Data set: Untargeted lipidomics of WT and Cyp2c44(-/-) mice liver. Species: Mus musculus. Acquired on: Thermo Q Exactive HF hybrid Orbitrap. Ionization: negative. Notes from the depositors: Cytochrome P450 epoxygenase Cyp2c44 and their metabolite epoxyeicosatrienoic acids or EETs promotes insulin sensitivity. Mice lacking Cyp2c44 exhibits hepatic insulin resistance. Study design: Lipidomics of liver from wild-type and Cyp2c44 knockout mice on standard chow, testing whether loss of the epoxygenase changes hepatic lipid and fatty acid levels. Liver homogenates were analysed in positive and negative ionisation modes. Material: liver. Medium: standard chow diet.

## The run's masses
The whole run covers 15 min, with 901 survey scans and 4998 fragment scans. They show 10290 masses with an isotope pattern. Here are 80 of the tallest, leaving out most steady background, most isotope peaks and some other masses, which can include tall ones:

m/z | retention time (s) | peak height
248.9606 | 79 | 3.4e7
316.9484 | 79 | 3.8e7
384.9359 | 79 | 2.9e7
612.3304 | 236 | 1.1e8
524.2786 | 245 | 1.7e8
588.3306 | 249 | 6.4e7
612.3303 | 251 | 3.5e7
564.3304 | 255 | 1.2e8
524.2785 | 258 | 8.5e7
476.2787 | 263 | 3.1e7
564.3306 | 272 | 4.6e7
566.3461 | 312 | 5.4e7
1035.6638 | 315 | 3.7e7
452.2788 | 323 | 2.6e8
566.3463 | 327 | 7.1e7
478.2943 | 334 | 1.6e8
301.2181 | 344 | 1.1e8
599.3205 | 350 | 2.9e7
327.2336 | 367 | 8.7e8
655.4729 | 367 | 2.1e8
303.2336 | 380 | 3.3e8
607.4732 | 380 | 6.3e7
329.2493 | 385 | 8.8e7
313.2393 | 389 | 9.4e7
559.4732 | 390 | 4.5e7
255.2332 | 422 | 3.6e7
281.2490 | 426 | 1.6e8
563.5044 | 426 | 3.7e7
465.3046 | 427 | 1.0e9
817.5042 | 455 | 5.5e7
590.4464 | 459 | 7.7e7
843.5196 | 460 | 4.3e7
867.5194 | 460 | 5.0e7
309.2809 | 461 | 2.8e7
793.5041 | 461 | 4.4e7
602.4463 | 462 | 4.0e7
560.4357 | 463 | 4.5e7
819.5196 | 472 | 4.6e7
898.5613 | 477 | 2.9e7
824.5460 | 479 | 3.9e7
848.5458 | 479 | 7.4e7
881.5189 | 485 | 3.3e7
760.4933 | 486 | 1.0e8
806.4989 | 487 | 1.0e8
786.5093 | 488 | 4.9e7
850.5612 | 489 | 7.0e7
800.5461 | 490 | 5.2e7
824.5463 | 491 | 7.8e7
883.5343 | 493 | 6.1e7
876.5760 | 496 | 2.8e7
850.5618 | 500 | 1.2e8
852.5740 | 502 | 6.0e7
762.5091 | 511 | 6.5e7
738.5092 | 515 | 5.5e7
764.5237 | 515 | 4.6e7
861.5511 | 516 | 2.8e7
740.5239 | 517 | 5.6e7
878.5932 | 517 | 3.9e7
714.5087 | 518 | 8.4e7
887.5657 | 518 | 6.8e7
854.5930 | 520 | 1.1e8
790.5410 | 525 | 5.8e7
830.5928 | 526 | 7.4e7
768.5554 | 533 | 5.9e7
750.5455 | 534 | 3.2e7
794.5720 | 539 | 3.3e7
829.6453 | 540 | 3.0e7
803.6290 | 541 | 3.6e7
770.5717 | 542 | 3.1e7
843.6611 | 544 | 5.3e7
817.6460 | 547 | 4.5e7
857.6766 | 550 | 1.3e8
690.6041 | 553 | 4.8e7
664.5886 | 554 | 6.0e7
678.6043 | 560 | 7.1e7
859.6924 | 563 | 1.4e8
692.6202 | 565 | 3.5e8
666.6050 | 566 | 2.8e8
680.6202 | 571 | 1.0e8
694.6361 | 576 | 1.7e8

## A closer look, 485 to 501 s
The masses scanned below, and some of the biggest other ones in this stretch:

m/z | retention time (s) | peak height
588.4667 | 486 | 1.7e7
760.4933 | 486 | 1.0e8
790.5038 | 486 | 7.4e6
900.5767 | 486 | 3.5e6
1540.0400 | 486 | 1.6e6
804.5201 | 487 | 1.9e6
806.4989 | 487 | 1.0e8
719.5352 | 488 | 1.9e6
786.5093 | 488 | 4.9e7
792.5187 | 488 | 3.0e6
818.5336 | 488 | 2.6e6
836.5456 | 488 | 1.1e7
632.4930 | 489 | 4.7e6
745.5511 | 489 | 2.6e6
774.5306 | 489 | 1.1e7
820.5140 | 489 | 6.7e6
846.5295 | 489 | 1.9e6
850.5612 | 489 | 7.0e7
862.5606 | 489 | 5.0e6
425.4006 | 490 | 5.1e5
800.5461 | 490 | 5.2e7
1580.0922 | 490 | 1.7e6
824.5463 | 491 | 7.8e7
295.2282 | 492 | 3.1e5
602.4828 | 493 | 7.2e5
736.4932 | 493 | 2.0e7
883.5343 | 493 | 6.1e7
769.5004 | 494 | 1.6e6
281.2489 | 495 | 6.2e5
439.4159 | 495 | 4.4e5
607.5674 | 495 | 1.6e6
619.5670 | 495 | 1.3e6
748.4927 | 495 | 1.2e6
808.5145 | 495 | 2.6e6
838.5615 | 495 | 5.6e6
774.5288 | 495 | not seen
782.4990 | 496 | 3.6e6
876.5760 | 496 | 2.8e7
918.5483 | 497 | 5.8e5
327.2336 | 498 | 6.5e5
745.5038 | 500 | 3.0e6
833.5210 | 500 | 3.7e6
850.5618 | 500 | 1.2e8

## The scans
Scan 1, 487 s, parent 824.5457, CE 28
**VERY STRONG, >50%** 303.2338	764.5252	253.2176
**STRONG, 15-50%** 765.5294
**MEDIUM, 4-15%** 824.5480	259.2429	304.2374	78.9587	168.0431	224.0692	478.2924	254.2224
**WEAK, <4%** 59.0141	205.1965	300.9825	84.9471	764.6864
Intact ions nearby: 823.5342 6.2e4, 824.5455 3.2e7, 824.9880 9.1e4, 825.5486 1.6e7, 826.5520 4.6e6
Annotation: Lipid: PC 16:1_20:4 (C44H78NO8P, [M+HCOO]-).
Peaks: 78.9587 O3P- | 168.0431 C4H11NO4P- | 224.0692 C7H15NO5P- | 253.2176 C16H29O2- | 259.2429 C19H31- | 303.2338 C20H31O2- | 764.5252 C43H75NO8P- (C2H4O2 lost) | 824.5480 C45H79NO10P- precursor

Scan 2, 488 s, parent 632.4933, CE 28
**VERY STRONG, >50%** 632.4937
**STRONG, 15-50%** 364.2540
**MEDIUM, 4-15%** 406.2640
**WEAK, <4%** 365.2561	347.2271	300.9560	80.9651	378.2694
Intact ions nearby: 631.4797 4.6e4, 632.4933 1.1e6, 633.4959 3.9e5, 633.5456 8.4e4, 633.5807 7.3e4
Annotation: C35H70NO6S-; most likely C35H71NO6S as [M-H]-. No structure assigned. Estimated probability 0.83. Class: Fatty Acyls.
Peaks: 347.2271 C18H35O4S- | 364.2540 C18H38NO4S- | 406.2640 C20H40NO5S- | 632.4937 C35H70NO6S- precursor
Candidates for C35H71NO6S [M-H]-, with the chance of each: CC(C)CCCCCCCCCCCCC(O)C(CS(=O)(=O)O)NC(=O)CC(O)CCCCCCCCCCCC(C)C (in silico) 0.19 | none of these 0.81

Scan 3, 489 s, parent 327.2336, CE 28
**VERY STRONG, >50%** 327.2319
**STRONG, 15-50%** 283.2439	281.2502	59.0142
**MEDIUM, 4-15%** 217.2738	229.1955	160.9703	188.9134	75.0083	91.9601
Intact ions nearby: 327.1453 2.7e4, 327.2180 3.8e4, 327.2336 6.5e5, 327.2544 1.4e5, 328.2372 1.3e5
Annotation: Ion formula C22H31O2-; adduct and structure open. Estimated probability 0.99. Class: Fatty Acyls. May be an in-source fragment.
Peaks: 59.0142 C2H3O2- | 229.1955 C17H25- (C5H6O2 lost) | 283.2439 C21H31- (CO2 lost) | 327.2319 C22H31O2- precursor

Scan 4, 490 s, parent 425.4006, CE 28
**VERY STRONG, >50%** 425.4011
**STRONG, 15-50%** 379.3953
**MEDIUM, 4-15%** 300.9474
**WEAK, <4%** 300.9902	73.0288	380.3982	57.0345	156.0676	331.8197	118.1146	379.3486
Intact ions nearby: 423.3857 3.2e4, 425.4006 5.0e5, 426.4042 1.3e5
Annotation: Mass differences fit CH2O2 to 379.3953. Tentative formulas, best first: C27H53O3- 0.85. If C27H53O3-: assigned ions: 379.3953 C26H51O-, 73.0288 C3H5O2-, 57.0345 C3H5O-. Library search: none.

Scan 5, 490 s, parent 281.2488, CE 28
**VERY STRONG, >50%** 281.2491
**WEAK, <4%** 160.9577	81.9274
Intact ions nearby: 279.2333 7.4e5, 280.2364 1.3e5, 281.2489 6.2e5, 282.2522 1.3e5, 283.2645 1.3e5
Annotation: Ion formula probably C18H33O2-. A better scan would help confirm this.

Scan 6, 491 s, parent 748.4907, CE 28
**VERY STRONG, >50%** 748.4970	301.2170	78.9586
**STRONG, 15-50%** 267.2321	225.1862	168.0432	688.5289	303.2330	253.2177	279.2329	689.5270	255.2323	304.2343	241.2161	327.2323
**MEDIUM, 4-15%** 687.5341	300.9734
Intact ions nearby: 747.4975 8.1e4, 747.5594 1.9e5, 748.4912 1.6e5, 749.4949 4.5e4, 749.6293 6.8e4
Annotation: C42H71NO8P-; most likely C42H72NO8P as [M-H]-. No structure assigned. Estimated probability 0.88. Class: Glycerophospholipids. A better scan would help confirm this.
Peaks: 78.9586 O3P- | 168.0432 C4H11NO4P- | 225.1862 C14H25O2- | 253.2177 C16H29O2- | 279.2329 C18H31O2- | 301.2170 C20H29O2- | 303.2330 C20H31O2- | 748.4970 C42H71NO8P- precursor

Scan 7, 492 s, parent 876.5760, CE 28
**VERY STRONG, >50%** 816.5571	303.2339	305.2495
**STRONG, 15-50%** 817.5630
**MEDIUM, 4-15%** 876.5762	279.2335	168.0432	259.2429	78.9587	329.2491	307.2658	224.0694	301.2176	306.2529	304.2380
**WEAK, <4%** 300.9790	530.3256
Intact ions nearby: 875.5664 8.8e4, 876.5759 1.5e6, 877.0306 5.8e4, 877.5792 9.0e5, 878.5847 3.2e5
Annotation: phosphatidylcholine; PC 20:3_20:4; C48H82NO8P; [M+HCOO]-.
Peaks: 78.9587 O3P- | 168.0432 C4H11NO4P- | 224.0694 C7H15NO5P- | 259.2429 C19H31- | 279.2335 C18H31O2- | 301.2176 C20H29O2- | 303.2339 C20H31O2- | 305.2495 C20H33O2- | 307.2658 C20H35O2- | 329.2491 C22H33O2- | 816.5571 C47H79NO8P- (C2H4O2 lost) | 876.5762 C49H83NO10P- precursor

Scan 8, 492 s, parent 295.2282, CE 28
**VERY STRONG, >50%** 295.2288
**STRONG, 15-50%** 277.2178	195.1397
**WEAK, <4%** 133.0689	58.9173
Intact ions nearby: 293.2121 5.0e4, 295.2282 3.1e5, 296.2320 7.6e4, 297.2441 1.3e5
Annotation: Ion formula C18H31O3-; adduct and structure open. Estimated probability 1.00. Class: Fatty Acyls. May be an in-source fragment.
Peaks: 195.1397 C12H19O2- (C6H12O lost) | 277.2178 C18H29O2- (H2O lost) | 295.2288 C18H31O3- precursor

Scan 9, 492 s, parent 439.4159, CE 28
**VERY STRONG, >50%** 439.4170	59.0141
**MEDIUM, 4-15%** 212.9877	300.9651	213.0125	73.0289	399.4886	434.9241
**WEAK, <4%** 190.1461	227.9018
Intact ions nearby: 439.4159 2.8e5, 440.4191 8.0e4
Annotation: Ion formula probably C28H55O3-. A better scan would help confirm this. Estimated probability 0.83.
Peaks: 59.0141 C2H3O2- | 73.0289 C3H5O2- | 439.4170 C28H55O3- precursor
Candidates for C28H56O3 [M-H]-, with the chance of each: 3-hydroxyoctacosanoic acid, CCCCCCCCCCCCCCCCCCCCCCCCCC(O)CC(=O)O 0.08 | none of these 0.92

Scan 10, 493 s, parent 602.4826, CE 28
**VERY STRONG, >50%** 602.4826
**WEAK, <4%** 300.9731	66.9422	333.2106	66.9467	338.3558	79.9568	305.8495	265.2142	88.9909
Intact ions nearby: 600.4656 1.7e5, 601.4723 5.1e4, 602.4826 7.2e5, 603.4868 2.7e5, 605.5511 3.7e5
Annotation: Ion formula probably C34H68NO5S-. A better scan would help confirm this.

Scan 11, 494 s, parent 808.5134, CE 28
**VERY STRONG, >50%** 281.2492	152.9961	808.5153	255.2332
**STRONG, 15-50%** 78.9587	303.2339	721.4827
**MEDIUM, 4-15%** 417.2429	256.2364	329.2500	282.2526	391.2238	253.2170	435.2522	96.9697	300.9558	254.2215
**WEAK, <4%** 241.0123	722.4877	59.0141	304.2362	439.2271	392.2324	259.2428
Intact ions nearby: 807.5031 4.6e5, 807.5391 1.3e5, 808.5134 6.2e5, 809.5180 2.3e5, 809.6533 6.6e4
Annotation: [M-H]- of PS 18:1_20:4, C44H76NO10P (rule-based lipid annotation).
Peaks: 78.9587 O3P- | 96.9697 H2O4P- | 152.9961 C3H6O5P- | 253.2170 C16H29O2- | 255.2332 C16H31O2- | 281.2492 C18H33O2- | 303.2339 C20H31O2- | 329.2500 C22H33O2- | 435.2522 C21H40O7P- | 721.4827 C41H70O8P- (C3H5NO2 lost) | 808.5153 C44H75NO10P- precursor

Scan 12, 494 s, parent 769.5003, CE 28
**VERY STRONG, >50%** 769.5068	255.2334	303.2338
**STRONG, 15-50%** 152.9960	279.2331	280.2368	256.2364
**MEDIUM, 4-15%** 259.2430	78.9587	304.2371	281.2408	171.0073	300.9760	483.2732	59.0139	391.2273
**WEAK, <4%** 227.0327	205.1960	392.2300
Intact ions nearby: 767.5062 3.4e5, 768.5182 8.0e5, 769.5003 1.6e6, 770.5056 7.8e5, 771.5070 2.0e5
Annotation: Fragments are those of a phosphatidylglycerol (or its isomer BMP). Mass fits PG 16:0_20:4, C42H75O10P, as [M-H]-. Double-bond positions are not determined.
Peaks: 59.0139 C2H3O2- | 78.9587 O3P- | 152.9960 C3H6O5P- | 171.0073 C3H8O6P- | 255.2334 C16H31O2- | 259.2430 C19H31- | 279.2331 C18H31O2- | 300.9760 C10H6O9P- | 303.2338 C20H31O2- | 483.2732 C22H44O9P- | 769.5068 C42H74O10P- precursor

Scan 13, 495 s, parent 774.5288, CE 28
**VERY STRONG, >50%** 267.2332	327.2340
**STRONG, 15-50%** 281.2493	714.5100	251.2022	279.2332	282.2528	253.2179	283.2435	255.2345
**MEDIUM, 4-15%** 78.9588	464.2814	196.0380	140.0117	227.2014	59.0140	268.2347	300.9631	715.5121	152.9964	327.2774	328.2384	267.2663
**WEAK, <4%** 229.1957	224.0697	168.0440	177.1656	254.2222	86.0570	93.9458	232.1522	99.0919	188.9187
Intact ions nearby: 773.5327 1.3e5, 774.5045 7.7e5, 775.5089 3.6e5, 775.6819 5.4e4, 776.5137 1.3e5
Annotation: Level 3: PC 32:2 | C40H76NO8P | [M+HCOO]-. Sum composition; the individual chains are not resolved.
Peaks: 59.0140 C2H3O2- | 78.9588 O3P- | 140.0117 C2H7NO4P- | 152.9964 C3H6O5P- | 196.0380 C5H11NO5P- | 227.2014 C14H27O2- | 251.2022 C16H27O2- | 253.2179 C16H29O2- | 267.2332 C17H31O2- | 279.2332 C18H31O2- | 281.2493 C18H33O2- | 283.2435 C21H31- | 327.2340 C22H31O2- | 714.5100 C39H73NO8P- (C2H4O2 lost)

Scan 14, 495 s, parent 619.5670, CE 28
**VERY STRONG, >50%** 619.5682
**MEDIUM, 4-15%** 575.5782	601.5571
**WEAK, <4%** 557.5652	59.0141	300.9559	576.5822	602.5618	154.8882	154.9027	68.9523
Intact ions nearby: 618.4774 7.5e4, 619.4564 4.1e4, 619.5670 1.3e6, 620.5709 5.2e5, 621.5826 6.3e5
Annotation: C40H75O4-; most likely C40H76O4 as [M-H]-. No structure assigned. Estimated probability 0.78. Class: Fatty Acyls.
Peaks: 59.0141 C2H3O2- | 575.5782 C39H75O2- (CO2 lost) | 601.5571 C40H73O3- (H2O lost) | 619.5682 C40H75O4- precursor

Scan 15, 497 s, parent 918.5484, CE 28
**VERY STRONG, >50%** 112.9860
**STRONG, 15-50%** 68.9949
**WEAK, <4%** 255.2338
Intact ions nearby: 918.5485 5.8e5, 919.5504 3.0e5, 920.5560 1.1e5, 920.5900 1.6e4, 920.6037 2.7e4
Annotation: Ion formula probably C48H82NNaO12P-. Another ion of the same compound would help confirm this. Estimated probability 0.59.
Peaks: 68.9949 CH2NaO2- | 112.9860 C2H2NaO4-

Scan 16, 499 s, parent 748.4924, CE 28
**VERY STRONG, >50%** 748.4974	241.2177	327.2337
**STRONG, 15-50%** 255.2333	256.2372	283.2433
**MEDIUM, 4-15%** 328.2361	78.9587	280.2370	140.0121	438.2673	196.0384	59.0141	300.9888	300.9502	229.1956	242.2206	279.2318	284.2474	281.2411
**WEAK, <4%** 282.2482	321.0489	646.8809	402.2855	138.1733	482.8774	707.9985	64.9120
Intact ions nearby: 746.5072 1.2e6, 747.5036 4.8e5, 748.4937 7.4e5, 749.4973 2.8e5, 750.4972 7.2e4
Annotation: PE 15:0_22:6, C42H72NO8P, [M-H]-; phosphatidylethanolamine by its class-specific fragments. Double-bond positions are not determined.
Peaks: 59.0141 C2H3O2- | 78.9587 O3P- | 140.0121 C2H7NO4P- | 196.0384 C5H11NO5P- | 229.1956 C17H25- | 241.2177 C15H29O2- | 255.2333 C16H31O2- | 283.2433 C21H31- | 327.2337 C22H31O2- | 438.2673 C27H36NO4- | 748.4974 C42H71NO8P- precursor

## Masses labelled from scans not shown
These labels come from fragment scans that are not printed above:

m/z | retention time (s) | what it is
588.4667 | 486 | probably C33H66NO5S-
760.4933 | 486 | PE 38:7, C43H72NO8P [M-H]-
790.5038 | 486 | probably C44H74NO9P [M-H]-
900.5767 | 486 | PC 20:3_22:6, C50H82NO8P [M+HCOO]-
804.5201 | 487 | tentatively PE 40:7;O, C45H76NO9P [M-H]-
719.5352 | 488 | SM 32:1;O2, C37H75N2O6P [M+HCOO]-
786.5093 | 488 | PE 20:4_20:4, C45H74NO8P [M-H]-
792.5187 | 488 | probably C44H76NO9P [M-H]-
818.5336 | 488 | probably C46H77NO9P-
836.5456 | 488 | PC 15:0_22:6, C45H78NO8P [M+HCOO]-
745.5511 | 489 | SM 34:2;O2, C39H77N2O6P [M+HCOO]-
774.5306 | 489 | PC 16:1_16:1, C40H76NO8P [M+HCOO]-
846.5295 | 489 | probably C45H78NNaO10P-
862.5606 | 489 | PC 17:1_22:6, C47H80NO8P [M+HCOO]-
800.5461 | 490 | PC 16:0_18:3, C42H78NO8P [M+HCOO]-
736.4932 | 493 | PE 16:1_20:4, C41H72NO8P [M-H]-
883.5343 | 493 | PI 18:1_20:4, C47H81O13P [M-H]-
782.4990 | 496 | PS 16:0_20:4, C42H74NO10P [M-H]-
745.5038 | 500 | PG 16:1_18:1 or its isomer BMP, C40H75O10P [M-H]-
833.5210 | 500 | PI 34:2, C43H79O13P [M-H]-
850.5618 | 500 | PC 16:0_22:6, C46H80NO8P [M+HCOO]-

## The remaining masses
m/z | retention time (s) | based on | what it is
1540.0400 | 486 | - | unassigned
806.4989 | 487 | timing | probably [M+HCOO]- of the molecule that gives 760.4933 (PE 38:7)
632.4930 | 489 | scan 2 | probably C35H71NO6S [M-H]-
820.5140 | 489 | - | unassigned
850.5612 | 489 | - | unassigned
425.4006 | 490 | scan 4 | unassigned
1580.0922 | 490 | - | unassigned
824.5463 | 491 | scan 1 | PC 16:1_20:4, C44H78NO8P [M+HCOO]-
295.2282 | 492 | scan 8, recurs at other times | C18H31O3- (perhaps background, or a peak's tail)
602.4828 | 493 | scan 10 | tentatively C34H68NO5S-
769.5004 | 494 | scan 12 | PG 16:0_20:4 or its isomer BMP, C42H75O10P [M-H]-
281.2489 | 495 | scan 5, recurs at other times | tentatively C18H33O2- (perhaps background, or a peak's tail)
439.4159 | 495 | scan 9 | tentatively C28H55O3-
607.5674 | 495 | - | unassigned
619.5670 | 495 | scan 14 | probably C40H76O4 [M-H]-
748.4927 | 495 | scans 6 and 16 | PE 15:0_22:6, C42H72NO8P [M-H]-
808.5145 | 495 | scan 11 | PS 18:1_20:4, C44H76NO10P [M-H]-
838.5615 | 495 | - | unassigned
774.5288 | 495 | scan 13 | PC 32:2, C40H76NO8P [M+HCOO]- (not in the survey scan, so doubtful)
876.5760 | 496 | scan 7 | PC 20:3_20:4, C48H82NO8P [M+HCOO]-
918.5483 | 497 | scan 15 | tentatively C48H82NNaO12P-
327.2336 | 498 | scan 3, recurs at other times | C22H31O2- (perhaps background, or a peak's tail)

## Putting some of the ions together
- At 486 s, 2 masses probably come from one molecule, PE 38:7 (C43H72NO8P): 760.4933 [M-H]- and 806.4989 [M+HCOO]-.